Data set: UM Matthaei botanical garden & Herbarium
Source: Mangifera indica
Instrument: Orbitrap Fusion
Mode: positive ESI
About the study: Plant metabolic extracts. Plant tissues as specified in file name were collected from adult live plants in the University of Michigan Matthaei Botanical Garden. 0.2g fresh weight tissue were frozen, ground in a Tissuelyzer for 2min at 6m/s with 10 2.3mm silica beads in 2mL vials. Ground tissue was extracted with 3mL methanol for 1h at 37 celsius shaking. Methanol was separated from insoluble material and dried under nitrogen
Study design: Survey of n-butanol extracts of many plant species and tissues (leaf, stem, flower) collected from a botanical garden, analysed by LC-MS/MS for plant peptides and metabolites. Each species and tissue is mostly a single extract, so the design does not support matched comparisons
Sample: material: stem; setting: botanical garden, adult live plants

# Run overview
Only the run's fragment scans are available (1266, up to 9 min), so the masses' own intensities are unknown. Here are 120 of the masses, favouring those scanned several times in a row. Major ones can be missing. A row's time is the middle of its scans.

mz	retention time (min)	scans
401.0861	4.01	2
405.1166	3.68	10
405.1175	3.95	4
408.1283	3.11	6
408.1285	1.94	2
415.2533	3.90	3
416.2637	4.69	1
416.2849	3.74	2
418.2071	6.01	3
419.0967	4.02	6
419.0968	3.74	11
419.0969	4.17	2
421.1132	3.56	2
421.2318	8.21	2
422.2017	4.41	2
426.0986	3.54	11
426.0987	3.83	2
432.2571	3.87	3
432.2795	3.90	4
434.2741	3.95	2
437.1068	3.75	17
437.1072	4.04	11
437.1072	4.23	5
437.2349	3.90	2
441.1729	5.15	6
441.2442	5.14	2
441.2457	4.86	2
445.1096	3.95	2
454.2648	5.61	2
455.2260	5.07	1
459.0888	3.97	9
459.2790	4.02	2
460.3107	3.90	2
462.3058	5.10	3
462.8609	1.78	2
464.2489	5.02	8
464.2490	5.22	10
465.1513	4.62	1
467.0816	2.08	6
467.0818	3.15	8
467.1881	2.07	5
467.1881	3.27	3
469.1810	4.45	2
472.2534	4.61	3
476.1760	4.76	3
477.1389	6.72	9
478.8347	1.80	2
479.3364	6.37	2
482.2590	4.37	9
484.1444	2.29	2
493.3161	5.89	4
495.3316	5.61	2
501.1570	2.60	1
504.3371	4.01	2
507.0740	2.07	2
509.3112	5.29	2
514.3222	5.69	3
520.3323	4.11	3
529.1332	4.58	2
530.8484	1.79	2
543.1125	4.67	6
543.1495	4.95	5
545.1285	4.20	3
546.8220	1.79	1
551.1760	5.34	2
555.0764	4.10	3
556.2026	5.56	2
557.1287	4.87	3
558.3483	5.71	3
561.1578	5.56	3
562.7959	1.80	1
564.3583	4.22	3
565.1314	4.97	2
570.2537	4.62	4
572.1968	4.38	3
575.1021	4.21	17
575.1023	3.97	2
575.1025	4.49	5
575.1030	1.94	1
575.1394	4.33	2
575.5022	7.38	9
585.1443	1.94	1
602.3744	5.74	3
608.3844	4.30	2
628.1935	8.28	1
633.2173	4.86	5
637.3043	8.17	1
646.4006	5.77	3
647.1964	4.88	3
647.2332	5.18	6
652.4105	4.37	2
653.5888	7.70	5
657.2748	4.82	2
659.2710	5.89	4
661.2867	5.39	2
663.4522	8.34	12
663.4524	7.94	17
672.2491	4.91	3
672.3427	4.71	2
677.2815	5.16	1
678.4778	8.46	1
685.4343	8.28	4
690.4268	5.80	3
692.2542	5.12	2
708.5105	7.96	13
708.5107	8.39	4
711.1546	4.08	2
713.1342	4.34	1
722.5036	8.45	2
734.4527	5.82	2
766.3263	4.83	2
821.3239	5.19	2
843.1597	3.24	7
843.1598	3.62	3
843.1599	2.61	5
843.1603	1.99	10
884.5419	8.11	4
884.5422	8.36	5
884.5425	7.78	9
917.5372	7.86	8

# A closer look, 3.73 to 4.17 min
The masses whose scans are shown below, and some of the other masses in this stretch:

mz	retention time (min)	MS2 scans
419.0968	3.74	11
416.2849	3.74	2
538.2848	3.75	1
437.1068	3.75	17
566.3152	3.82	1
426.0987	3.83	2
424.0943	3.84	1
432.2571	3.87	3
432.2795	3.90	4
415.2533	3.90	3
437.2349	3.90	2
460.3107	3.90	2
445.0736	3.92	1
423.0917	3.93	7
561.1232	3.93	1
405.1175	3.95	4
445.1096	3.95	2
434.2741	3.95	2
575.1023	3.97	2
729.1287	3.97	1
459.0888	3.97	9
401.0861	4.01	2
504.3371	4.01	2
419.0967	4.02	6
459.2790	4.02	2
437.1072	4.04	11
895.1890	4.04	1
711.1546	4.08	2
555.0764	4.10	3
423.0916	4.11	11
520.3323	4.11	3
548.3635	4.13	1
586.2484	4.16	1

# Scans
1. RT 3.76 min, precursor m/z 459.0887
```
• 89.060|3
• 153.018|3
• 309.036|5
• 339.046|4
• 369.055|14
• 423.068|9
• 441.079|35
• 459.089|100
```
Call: Likely 7-O-Methylmangiferin, COc1cc2c(=O)c3c(O)c(C4OC(CO)C(O)C(O)C4O)c(O)cc3oc2cc1O or a close isomer (C20H20O11, [M+Na]+). Confidence 0.70.
Peaks: 89.060 C4H9O2+ | 153.018 C7H5O4+ | 309.036 C15H10NaO6+ | 441.079 C20H18NaO10+ (H2O lost) | 459.089 precursor
Possible structures for C20H20O11 [M+Na]+ (probability): 7-O-Methylmangiferin, COc1cc2c(=O)c3c(O)c(C4OC(CO)C(O)C(O)C4O)c(O)cc3oc2cc1O (0.14) | Irisxanthone, COc1c(O)ccc2c(=O)c3c(O)c(C4OC(CO)C(O)C(O)C4O)c(O)cc3oc12 (0.04) | not listed (0.82)

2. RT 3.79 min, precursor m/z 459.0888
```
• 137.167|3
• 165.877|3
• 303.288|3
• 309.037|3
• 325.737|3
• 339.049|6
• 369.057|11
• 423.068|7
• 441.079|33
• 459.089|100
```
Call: Tentatively 7-O-Methylmangiferin, COc1cc2c(=O)c3c(O)c(C4OC(CO)C(O)C(O)C4O)c(O)cc3oc2cc1O or a related isomer (C20H20O11, [M+Na]+). Confidence 0.69.
Peaks: 309.037 C15H10NaO6+ | 369.057 C17H14NaO8+ (C3H6O3 lost) | 441.079 C20H18NaO10+ (H2O lost) | 459.089 precursor
Possible structures for C20H20O11 [M+Na]+ (probability): 7-O-Methylmangiferin, COc1cc2c(=O)c3c(O)c(C4OC(CO)C(O)C(O)C4O)c(O)cc3oc2cc1O (0.14) | Irisxanthone, COc1c(O)ccc2c(=O)c3c(O)c(C4OC(CO)C(O)C(O)C4O)c(O)cc3oc12 (0.04) | not listed (0.82)

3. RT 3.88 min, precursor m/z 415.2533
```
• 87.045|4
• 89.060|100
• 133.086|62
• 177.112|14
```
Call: Tentative: Nonaethylene glycol (C18H38O10, [M+H]+), OCCOCCOCCOCCOCCOCCOCCOCCOCCO, or a close isomer.
Peaks: 87.045 C4H7O2+ | 89.060 C4H9O2+ | 133.086 C6H13O3+ | 177.112 C8H17O4+

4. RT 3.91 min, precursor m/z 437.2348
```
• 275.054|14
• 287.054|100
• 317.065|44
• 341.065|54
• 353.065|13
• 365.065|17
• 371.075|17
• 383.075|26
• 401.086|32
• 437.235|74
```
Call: Comes out with scan 3, and the two masses fit one molecule, C18H38O10, as [M+H]+ there and [M+Na]+ here. So this ion is probably C18H38NaO10+.

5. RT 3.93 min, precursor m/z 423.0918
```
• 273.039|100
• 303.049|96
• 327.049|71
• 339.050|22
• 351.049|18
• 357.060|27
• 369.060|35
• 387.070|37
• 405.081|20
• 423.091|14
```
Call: Mangiferin, C19H18O11, [M+H]+, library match (level 2). SMILES c1(C2OC(CO)C(O)C(O)C2O)c(O)cc2oc3cc(O)c(O)cc3c(=O)c2c1O.
Peaks: 273.039 C14H9O6+ | 303.049 C15H11O7+ | 327.049 C17H11O7+ | 339.050 C18H11O7+ | 351.049 C19H11O7+ | 357.060 C18H13O8+ | 369.060 C19H13O8+ (3 H2O lost) | 387.070 C19H15O9+ (2 H2O lost) | 405.081 C19H17O10+ (H2O lost) | 423.091 precursor

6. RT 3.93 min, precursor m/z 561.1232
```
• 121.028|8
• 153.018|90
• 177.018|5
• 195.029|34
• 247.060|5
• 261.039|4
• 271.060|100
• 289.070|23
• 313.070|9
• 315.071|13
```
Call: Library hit: O=C(OC1C(c2c(O)cc(O)c(C(=O)c3ccc(O)cc3)c2O)OC(CO)C(O)C1O)c1cc(O)c(O)c(O)c1; C26H24O14; [M+H]+. No standard was run, so an isomer is possible.
Peaks: 121.028 C7H5O2+ | 153.018 C7H5O4+ | 195.029 C9H7O5+ | 247.060 C13H11O5+ | 261.039 C13H9O6+ | 271.060 C15H11O5+ | 289.070 C15H13O6+ | 313.070 C17H13O6+ | 315.071 C13H15O9+

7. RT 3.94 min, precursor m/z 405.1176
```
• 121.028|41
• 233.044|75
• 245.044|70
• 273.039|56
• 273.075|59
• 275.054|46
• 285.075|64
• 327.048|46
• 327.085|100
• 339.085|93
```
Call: Level 3: related to the [M+H-H2O]+ ion of 1,5-anhydro-1-[2,4,6-trihydroxy-3-(4-hydroxybenzoyl)phenyl]-d-glucitol, O=C(c1ccc(O)cc1)c1c(O)cc(O)c(C2OC(CO)C(O)C(O)C2O)c1O, with +CH2 (+14.0157 Da). That gives C20H21O9+. The link is tentative.
Peaks: 121.028 C7H5O2+ | 233.044 C12H9O5+ | 245.044 C13H9O5+ | 273.075 C15H13O5+ | 275.054 C14H11O6+ | 285.075 C16H13O5+ | 327.085 C18H15O6+ (C2H6O3 lost) | 339.085 C19H15O6+

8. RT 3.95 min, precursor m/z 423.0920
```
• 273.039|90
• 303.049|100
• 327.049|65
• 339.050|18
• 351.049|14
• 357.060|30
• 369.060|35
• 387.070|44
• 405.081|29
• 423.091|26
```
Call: Mangiferin, C19H18O11, [M+H]+, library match (level 2). SMILES O=c1c2cc(O)c(O)cc2oc2cc(O)c(C3OC(CO)C(O)C(O)C3O)c(O)c12 Ambiguous: Isomangiferin (O=c1c2cc(O)c(O)cc2oc2c(C3OC(CO)C(O)C(O)C3O)c(O)cc(O)c12) fits too.
Peaks: 273.039 C14H9O6+ | 303.049 C15H11O7+ | 327.049 C17H11O7+ | 339.050 C18H11O7+ | 351.049 C19H11O7+ | 357.060 C18H13O8+ | 369.060 C19H13O8+ (3 H2O lost) | 387.070 C19H15O9+ (2 H2O lost) | 405.081 C19H17O10+ (H2O lost) | 423.091 precursor

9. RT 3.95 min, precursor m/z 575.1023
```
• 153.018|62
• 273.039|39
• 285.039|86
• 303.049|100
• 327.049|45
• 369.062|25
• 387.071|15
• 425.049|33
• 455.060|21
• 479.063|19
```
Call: Ion C26H23O15+, likely [M+H]+ of C26H22O15; structure open. Confidence 0.99.
Peaks: 153.018 C7H5O4+ | 273.039 C14H9O6+ | 285.039 C15H9O6+ | 303.049 C15H11O7+ | 387.071 C19H15O9+ | 425.049 C21H13O10+ | 455.060 C22H15O11+
Possible structures for C26H22O15 [M+H]+ (probability): O=C(OC1C(c2c(O)cc3oc4cc(O)c(O)cc4c(=O)c3c2O)OC(CO)C(O)C1O)c1cc(O)c(O)c(O)c1 (0.48) | O=C(OC1C(c2c(O)cc(O)c3c(=O)c4cc(O)c(O)cc4oc23)OC(CO)C(O)C1O)c1cc(O)c(O)c(O)c1 (0.08) | not listed (0.44)

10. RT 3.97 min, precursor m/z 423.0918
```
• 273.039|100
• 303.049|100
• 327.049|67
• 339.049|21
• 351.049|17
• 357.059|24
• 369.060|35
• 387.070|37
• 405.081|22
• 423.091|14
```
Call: Mangiferin, C19H18O11, [M+H]+, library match (level 2). SMILES OC1C(O)C(CO)OC(c2c(O)cc3oc4cc(O)c(O)cc4c(=O)c3c2O)C1O The isomer Isomangiferin (O=c1c2cc(O)c(O)cc2oc2c(C3OC(CO)C(O)C(O)C3O)c(O)cc(O)c12) fits about as well.
Peaks: 273.039 C14H9O6+ | 303.049 C15H11O7+ | 327.049 C17H11O7+ | 339.049 C18H11O7+ | 351.049 C19H11O7+ | 369.060 C19H13O8+ (3 H2O lost) | 387.070 C19H15O9+ (2 H2O lost) | 405.081 C19H17O10+ (H2O lost) | 423.091 precursor

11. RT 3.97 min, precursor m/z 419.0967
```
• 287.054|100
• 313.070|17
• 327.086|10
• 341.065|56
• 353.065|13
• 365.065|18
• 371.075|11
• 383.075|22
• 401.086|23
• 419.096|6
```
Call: Composition C20H19O10+; not identified further. Confidence 1.00.
Peaks: 287.054 C15H11O6+ | 313.070 C17H13O6+ | 327.086 C18H15O6+ (C2H4O4 lost) | 341.065 C18H13O7+ (C2H6O3 lost) | 353.065 C19H13O7+ | 365.065 C20H13O7+ (3 H2O lost) | 371.075 C19H15O8+ (CH4O2 lost) | 383.075 C20H15O8+ (2 H2O lost) | 401.086 C20H17O9+ (H2O lost) | 419.096 precursor

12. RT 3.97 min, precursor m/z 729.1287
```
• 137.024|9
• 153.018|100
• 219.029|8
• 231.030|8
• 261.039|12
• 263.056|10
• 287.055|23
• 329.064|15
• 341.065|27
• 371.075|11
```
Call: Ion C33H29O19+, likely [M+H]+ of C33H28O19; structure open. Confidence 0.98.
Peaks: 137.024 C7H5O3+ | 153.018 C7H5O4+ | 219.029 C11H7O5+ | 231.030 C12H7O5+ | 261.039 C13H9O6+ | 263.056 C13H11O6+ | 287.055 C15H11O6+ | 341.065 C18H13O7+ | 371.075 C19H15O8+

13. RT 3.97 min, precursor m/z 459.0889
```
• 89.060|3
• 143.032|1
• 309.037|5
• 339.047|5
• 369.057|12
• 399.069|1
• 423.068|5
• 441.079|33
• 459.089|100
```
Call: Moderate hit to Irisxanthone, Oc1c(C2OC(CO)C(O)C(O)C2O)c(O)cc2oc3c(OC)c(O)ccc3c(=O)c12; C20H20O11 as [M+Na]+. The formula is firmer than the structure.
Peaks: 89.060 C4H9O2+ | 143.032 C4H8NaO4+ | 309.037 C15H10NaO6+ | 339.047 C16H12NaO7+ | 369.057 C17H14NaO8+ (C3H6O3 lost) | 399.069 C18H16NaO9+ (C2H4O2 lost) | 441.079 C20H18NaO10+ (H2O lost) | 459.089 precursor

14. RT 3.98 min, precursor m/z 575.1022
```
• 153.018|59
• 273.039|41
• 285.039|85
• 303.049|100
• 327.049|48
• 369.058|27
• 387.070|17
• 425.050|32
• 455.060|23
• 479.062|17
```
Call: Ion C26H23O15+, likely [M+H]+ of C26H22O15; structure open. Confidence 1.00.
Peaks: 153.018 C7H5O4+ | 273.039 C14H9O6+ | 285.039 C15H9O6+ | 303.049 C15H11O7+ | 327.049 C17H11O7+ | 425.050 C21H13O10+ | 455.060 C22H15O11+ | 479.062 C24H15O11+
Possible structures for C26H22O15 [M+H]+ (probability): O=C(OC1C(c2c(O)cc3oc4cc(O)c(O)cc4c(=O)c3c2O)OC(CO)C(O)C1O)c1cc(O)c(O)c(O)c1 (0.48) | O=C(OC1C(c2c(O)cc(O)c3c(=O)c4cc(O)c(O)cc4oc23)OC(CO)C(O)C1O)c1cc(O)c(O)c(O)c1 (0.08) | not listed (0.44)

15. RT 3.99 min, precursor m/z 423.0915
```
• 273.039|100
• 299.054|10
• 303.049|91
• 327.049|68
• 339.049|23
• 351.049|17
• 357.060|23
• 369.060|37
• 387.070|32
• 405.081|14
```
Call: Mangiferin, C19H18O11, [M+H]+, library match (level 2). SMILES O=c1c2cc(O)c(O)cc2oc2cc(O)c(C3OC(CO)C(O)C(O)C3O)c(O)c12.
Peaks: 273.039 C14H9O6+ | 299.054 C16H11O6+ | 303.049 C15H11O7+ | 327.049 C17H11O7+ | 339.049 C18H11O7+ | 351.049 C19H11O7+ | 357.060 C18H13O8+ | 369.060 C19H13O8+ (3 H2O lost) | 387.070 C19H15O9+ (2 H2O lost) | 405.081 C19H17O10+ (H2O lost)

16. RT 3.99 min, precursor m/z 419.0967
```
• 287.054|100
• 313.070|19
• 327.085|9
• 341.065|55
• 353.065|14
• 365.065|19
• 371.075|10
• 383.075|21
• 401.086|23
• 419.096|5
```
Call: Composition C20H19O10+; not identified further. Confidence 1.00.
Peaks: 287.054 C15H11O6+ | 313.070 C17H13O6+ | 327.085 C18H15O6+ (C2H4O4 lost) | 341.065 C18H13O7+ (C2H6O3 lost) | 353.065 C19H13O7+ | 365.065 C20H13O7+ (3 H2O lost) | 371.075 C19H15O8+ (CH4O2 lost) | 383.075 C20H15O8+ (2 H2O lost) | 401.086 C20H17O9+ (H2O lost) | 419.096 precursor

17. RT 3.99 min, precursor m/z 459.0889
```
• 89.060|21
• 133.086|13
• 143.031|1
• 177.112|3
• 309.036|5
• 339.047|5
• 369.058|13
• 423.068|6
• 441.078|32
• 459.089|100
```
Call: Level 3: C20H20O11 | [M+Na]+ | Irisxanthone or isomer | COc1c(O)ccc2c(=O)c3c(O)c(C4OC(CO)C(O)C(O)C4O)c(O)cc3oc12.
Peaks: 89.060 C4H9O2+ | 133.086 C6H13O3+ | 143.031 C4H8NaO4+ | 339.047 C16H12NaO7+ | 369.058 C17H14NaO8+ (C3H6O3 lost) | 441.078 C20H18NaO10+ (H2O lost) | 459.089 precursor

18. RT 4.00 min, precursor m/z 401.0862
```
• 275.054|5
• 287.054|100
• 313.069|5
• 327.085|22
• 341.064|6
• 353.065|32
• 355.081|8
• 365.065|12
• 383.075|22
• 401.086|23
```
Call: Composition C20H17O9+; not identified further. Confidence 1.00.
Peaks: 275.054 C14H11O6+ | 287.054 C15H11O6+ | 327.085 C18H15O6+ (C2H2O3 lost) | 341.064 C18H13O7+ (C2H4O2 lost) | 353.065 C19H13O7+ (CH4O2 lost) | 355.081 C19H15O7+ (CH2O2 lost) | 365.065 C20H13O7+ (2 H2O lost) | 383.075 C20H15O8+ (H2O lost) | 401.086 precursor

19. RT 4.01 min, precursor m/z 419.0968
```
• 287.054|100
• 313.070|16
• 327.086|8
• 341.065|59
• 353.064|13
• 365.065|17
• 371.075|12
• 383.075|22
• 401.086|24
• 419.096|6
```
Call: Composition C20H19O10+; not identified further. Confidence 1.00.
Peaks: 287.054 C15H11O6+ | 313.070 C17H13O6+ | 327.086 C18H15O6+ (C2H4O4 lost) | 341.065 C18H13O7+ (C2H6O3 lost) | 353.064 C19H13O7+ | 365.065 C20H13O7+ (3 H2O lost) | 371.075 C19H15O8+ (CH4O2 lost) | 383.075 C20H15O8+ (2 H2O lost) | 401.086 C20H17O9+ (H2O lost) | 419.096 precursor

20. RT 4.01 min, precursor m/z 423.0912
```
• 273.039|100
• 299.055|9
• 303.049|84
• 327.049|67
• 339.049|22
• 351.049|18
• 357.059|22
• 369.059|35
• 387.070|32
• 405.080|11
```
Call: [M+H]+ of Mangiferin (C19H18O11); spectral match. O=c1c2cc(O)c(O)cc2oc2cc(O)c(C3OC(CO)C(O)C(O)C3O)c(O)c12.
Peaks: 273.039 C14H9O6+ | 299.055 C16H11O6+ | 303.049 C15H11O7+ | 327.049 C17H11O7+ | 339.049 C18H11O7+ | 351.049 C19H11O7+ | 357.059 C18H13O8+ | 369.059 C19H13O8+ (3 H2O lost) | 387.070 C19H15O9+ (2 H2O lost) | 405.080 C19H17O10+ (H2O lost)

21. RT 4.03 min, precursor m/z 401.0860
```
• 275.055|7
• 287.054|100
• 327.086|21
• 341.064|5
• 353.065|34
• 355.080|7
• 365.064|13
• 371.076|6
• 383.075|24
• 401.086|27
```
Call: Composition C20H17O9+; not identified further. Confidence 1.00.
Peaks: 275.055 C14H11O6+ | 287.054 C15H11O6+ | 327.086 C18H15O6+ (C2H2O3 lost) | 341.064 C18H13O7+ (C2H4O2 lost) | 353.065 C19H13O7+ (CH4O2 lost) | 355.080 C19H15O7+ (CH2O2 lost) | 371.076 C19H15O8+ (CH2O lost) | 401.086 precursor

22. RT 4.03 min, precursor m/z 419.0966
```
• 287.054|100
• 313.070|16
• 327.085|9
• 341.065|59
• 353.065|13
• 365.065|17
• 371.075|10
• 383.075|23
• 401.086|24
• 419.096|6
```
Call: Composition C20H19O10+; not identified further. Confidence 1.00.
Peaks: 287.054 C15H11O6+ | 313.070 C17H13O6+ | 341.065 C18H13O7+ (C2H6O3 lost) | 353.065 C19H13O7+ | 365.065 C20H13O7+ (3 H2O lost) | 371.075 C19H15O8+ (CH4O2 lost) | 383.075 C20H15O8+ (2 H2O lost) | 401.086 C20H17O9+ (H2O lost) | 419.096 precursor

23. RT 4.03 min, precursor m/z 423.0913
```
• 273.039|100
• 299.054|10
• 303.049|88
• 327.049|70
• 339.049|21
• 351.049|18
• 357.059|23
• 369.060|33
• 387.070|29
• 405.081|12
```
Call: Putatively Mangiferin (C19H18O11, [M+H]+): O=c1c2cc(O)c(O)cc2oc2cc(O)c(C3OC(CO)C(O)C(O)C3O)c(O)c12.
Peaks: 273.039 C14H9O6+ | 299.054 C16H11O6+ | 303.049 C15H11O7+ | 327.049 C17H11O7+ | 339.049 C18H11O7+ | 351.049 C19H11O7+ | 357.059 C18H13O8+ | 369.060 C19H13O8+ (3 H2O lost) | 387.070 C19H15O9+ (2 H2O lost) | 405.081 C19H17O10+ (H2O lost)

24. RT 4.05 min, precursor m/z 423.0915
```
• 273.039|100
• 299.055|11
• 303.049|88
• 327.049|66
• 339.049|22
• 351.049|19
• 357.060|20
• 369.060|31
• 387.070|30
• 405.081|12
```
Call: [M+H]+, C19H18O11, O=c1c2cc(O)c(O)cc2oc2cc(O)c(C3OC(CO)C(O)C(O)C3O)c(O)c12, Mangiferin [level 2].
Peaks: 273.039 C14H9O6+ | 299.055 C16H11O6+ | 303.049 C15H11O7+ | 327.049 C17H11O7+ | 339.049 C18H11O7+ | 351.049 C19H11O7+ | 357.060 C18H13O8+ | 369.060 C19H13O8+ (3 H2O lost) | 387.070 C19H15O9+ (2 H2O lost) | 405.081 C19H17O10+ (H2O lost)

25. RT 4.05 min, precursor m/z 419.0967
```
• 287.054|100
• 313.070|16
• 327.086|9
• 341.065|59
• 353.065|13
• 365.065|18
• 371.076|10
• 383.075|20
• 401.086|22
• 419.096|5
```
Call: Composition C20H19O10+; not identified further. Confidence 1.00.
Peaks: 287.054 C15H11O6+ | 313.070 C17H13O6+ | 327.086 C18H15O6+ (C2H4O4 lost) | 341.065 C18H13O7+ (C2H6O3 lost) | 353.065 C19H13O7+ | 365.065 C20H13O7+ (3 H2O lost) | 371.076 C19H15O8+ (CH4O2 lost) | 383.075 C20H15O8+ (2 H2O lost) | 401.086 C20H17O9+ (H2O lost) | 419.096 precursor

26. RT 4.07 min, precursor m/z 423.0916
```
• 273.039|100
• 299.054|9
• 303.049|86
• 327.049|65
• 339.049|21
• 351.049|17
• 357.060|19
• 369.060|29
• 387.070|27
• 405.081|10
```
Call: Neutral formula C19H18O11 ([M+H]+); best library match Mangiferin, SMILES O=c1c2cc(O)c(O)cc2oc2cc(O)c(C3OC(CO)C(O)C(O)C3O)c(O)c12.
Peaks: 273.039 C14H9O6+ | 299.054 C16H11O6+ | 303.049 C15H11O7+ | 327.049 C17H11O7+ | 339.049 C18H11O7+ | 351.049 C19H11O7+ | 357.060 C18H13O8+ | 369.060 C19H13O8+ (3 H2O lost) | 387.070 C19H15O9+ (2 H2O lost) | 405.081 C19H17O10+ (H2O lost)

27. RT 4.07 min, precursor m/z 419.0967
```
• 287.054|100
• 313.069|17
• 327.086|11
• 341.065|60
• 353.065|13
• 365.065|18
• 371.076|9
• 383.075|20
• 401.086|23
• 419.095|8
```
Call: Composition C20H19O10+; not identified further. Confidence 1.00.
Peaks: 287.054 C15H11O6+ | 327.086 C18H15O6+ (C2H4O4 lost) | 341.065 C18H13O7+ (C2H6O3 lost) | 353.065 C19H13O7+ | 365.065 C20H13O7+ (3 H2O lost) | 371.076 C19H15O8+ (CH4O2 lost) | 383.075 C20H15O8+ (2 H2O lost) | 401.086 C20H17O9+ (H2O lost) | 419.095 precursor

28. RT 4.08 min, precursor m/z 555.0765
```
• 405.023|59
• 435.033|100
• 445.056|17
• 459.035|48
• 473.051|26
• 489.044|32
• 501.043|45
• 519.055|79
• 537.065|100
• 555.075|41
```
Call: Neutral losses: H2O to 537.065, 2 H2O to 519.055.

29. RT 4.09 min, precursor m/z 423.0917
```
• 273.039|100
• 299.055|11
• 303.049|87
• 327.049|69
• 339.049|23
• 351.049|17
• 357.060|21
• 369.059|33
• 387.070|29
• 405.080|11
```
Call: Neutral formula C19H18O11 ([M+H]+); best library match Mangiferin, SMILES O=c1c2cc(O)c(O)cc2oc2cc(O)c(C3OC(CO)C(O)C(O)C3O)c(O)c12.
Peaks: 273.039 C14H9O6+ | 299.055 C16H11O6+ | 303.049 C15H11O7+ | 327.049 C17H11O7+ | 339.049 C18H11O7+ | 351.049 C19H11O7+ | 357.060 C18H13O8+ | 369.059 C19H13O8+ (3 H2O lost) | 387.070 C19H15O9+ (2 H2O lost)

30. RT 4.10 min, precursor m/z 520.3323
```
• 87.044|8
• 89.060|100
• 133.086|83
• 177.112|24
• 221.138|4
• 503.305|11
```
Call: Level 2: undecaethylene glycol | C22H46O12 | [M+NH4]+ | OCCOCCOCCOCCOCCOCCOCCOCCOCCOCCOCCO Regioisomers cannot be ruled out by MS2.
Peaks: 87.044 C4H7O2+ | 89.060 C4H9O2+ | 133.086 C6H13O3+ | 177.112 C8H17O4+ | 221.138 C10H21O5+ | 503.305 C22H47O12+ (NH3 lost)

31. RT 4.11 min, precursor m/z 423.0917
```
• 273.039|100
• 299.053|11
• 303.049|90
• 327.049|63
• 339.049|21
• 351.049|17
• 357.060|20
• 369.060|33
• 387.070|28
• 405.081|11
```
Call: Level 2: Mangiferin | C19H18O11 | [M+H]+ | C1(O)C(CO)OC(c2c(O)cc3oc4cc(O)c(O)cc4c(=O)c3c2O)C(O)C1O Could also be 2-C-beta-Glucofuranosylmangiferin (O=c1c2cc(O)c(O)cc2oc2cc(O)c(C3OC(C(O)CO)C(O)C3O)c(O)c12).
Peaks: 273.039 C14H9O6+ | 303.049 C15H11O7+ | 327.049 C17H11O7+ | 339.049 C18H11O7+ | 351.049 C19H11O7+ | 357.060 C18H13O8+ | 369.060 C19H13O8+ (3 H2O lost) | 387.070 C19H15O9+ (2 H2O lost) | 405.081 C19H17O10+ (H2O lost)

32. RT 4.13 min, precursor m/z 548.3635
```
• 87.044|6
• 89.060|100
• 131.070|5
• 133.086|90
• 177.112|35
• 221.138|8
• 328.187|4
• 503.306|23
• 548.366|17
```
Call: Ion C24H54NO12+, likely [M+NH4]+ of C24H50O12; structure open. Confidence 0.94. Class: Organooxygen compounds.
Peaks: 87.044 C4H7O2+ | 89.060 C4H9O2+ | 131.070 C6H11O3+ | 133.086 C6H13O3+ | 177.112 C8H17O4+ | 221.138 C10H21O5+ | 503.306 C22H47O12+ (C2H7N lost) | 548.366 precursor
Possible structures for C24H50O12 [M+NH4]+ (probability): CCOCCOCCOCCOCCOCCOCCOCCOCCOCCOCCOCCO (in silico) (0.13) | not listed (0.87)

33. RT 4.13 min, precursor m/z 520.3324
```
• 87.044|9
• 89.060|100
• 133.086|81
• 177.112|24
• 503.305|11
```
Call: Putatively undecaethylene glycol (C22H46O12, [M+NH4]+): C(O)COCCOCCOCCOCCOCCOCCOCCOCCOCCOCCO.
Peaks: 87.044 C4H7O2+ | 89.060 C4H9O2+ | 133.086 C6H13O3+ | 177.112 C8H17O4+ | 503.305 C22H47O12+ (NH3 lost)

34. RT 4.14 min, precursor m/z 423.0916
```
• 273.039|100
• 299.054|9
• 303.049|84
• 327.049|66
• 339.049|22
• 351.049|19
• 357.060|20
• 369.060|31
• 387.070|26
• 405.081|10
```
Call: Neutral formula C19H18O11 ([M+H]+); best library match Mangiferin, SMILES O=c1c2cc(O)c(O)cc2oc2cc(O)c(C3OC(CO)C(O)C(O)C3O)c(O)c12.
Peaks: 273.039 C14H9O6+ | 299.054 C16H11O6+ | 303.049 C15H11O7+ | 327.049 C17H11O7+ | 339.049 C18H11O7+ | 351.049 C19H11O7+ | 357.060 C18H13O8+ | 369.060 C19H13O8+ (3 H2O lost) | 387.070 C19H15O9+ (2 H2O lost) | 405.081 C19H17O10+ (H2O lost)

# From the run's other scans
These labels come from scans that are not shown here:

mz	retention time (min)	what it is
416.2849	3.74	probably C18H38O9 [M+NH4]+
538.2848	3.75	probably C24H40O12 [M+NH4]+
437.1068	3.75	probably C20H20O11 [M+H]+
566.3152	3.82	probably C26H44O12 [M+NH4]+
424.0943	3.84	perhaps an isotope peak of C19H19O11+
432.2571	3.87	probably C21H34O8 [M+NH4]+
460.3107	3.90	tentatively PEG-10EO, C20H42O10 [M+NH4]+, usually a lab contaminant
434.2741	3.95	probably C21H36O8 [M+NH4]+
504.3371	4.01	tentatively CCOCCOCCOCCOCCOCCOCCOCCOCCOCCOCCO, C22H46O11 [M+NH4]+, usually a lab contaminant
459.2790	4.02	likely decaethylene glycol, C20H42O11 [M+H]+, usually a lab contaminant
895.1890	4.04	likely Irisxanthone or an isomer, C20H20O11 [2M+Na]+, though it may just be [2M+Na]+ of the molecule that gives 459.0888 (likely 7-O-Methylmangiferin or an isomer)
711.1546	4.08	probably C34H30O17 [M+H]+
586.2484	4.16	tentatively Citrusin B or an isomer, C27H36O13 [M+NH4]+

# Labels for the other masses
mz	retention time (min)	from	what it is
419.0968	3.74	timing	probably [M+H-H2O]+ of the molecule that gives 437.1068 (C20H20O11)
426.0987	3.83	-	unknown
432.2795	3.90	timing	probably [M+NH4]+ of the molecule that gives 415.2533 (tentatively Nonaethylene glycol or an isomer), usually a lab contaminant
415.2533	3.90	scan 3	tentatively Nonaethylene glycol or an isomer, C18H38O10 [M+H]+, usually a lab contaminant
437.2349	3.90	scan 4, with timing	probably [M+Na]+ of the molecule that gives 415.2533 (tentatively Nonaethylene glycol or an isomer), usually a lab contaminant
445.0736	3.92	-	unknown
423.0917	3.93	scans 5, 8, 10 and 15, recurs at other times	putatively Mangiferin, C19H18O11 [M+H]+ (perhaps background, or a peak's tail)
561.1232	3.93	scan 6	putatively O=C(OC1C(c2c(O)cc(O)c(C(=O)c3ccc(O)cc3)c2O)OC(CO)C(O)C1O)c1cc(O)c(O)c(O)c1, C26H24O14 [M+H]+
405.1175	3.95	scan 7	C20H21O9+
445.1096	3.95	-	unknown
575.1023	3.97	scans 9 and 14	probably C26H22O15 [M+H]+
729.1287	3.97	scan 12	probably C33H28O19 [M+H]+
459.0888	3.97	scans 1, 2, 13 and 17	likely 7-O-Methylmangiferin or an isomer, C20H20O11 [M+Na]+
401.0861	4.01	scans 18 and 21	C20H17O9+
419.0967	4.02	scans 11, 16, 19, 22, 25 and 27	C20H19O10+
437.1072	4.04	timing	probably [M+H]+ of the molecule that gives 459.0888 (likely 7-O-Methylmangiferin or an isomer)
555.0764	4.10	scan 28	unknown
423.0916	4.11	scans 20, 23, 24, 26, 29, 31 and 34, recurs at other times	putatively Mangiferin, C19H18O11 [M+H]+ (perhaps background, or a peak's tail)
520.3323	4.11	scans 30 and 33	putatively undecaethylene glycol, C22H46O12 [M+NH4]+, usually a lab contaminant
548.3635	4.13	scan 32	probably C24H50O12 [M+NH4]+

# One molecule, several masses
- At 3.75 min, 2 masses probably come from one molecule, C20H20O11: 437.1068 [M+H]+ and 419.0968 [M+H-H2O]+.
- At 3.90 min, 3 masses probably come from one molecule, tentatively Nonaethylene glycol or an isomer (C18H38O10), usually a lab contaminant: 415.2533 [M+H]+, 437.2349 [M+Na]+ and 432.2795 [M+NH4]+.
- At 3.97 min, 2 masses probably come from one molecule, likely 7-O-Methylmangiferin or an isomer (C20H20O11): 459.0888 [M+Na]+ and 437.1072 [M+H]+.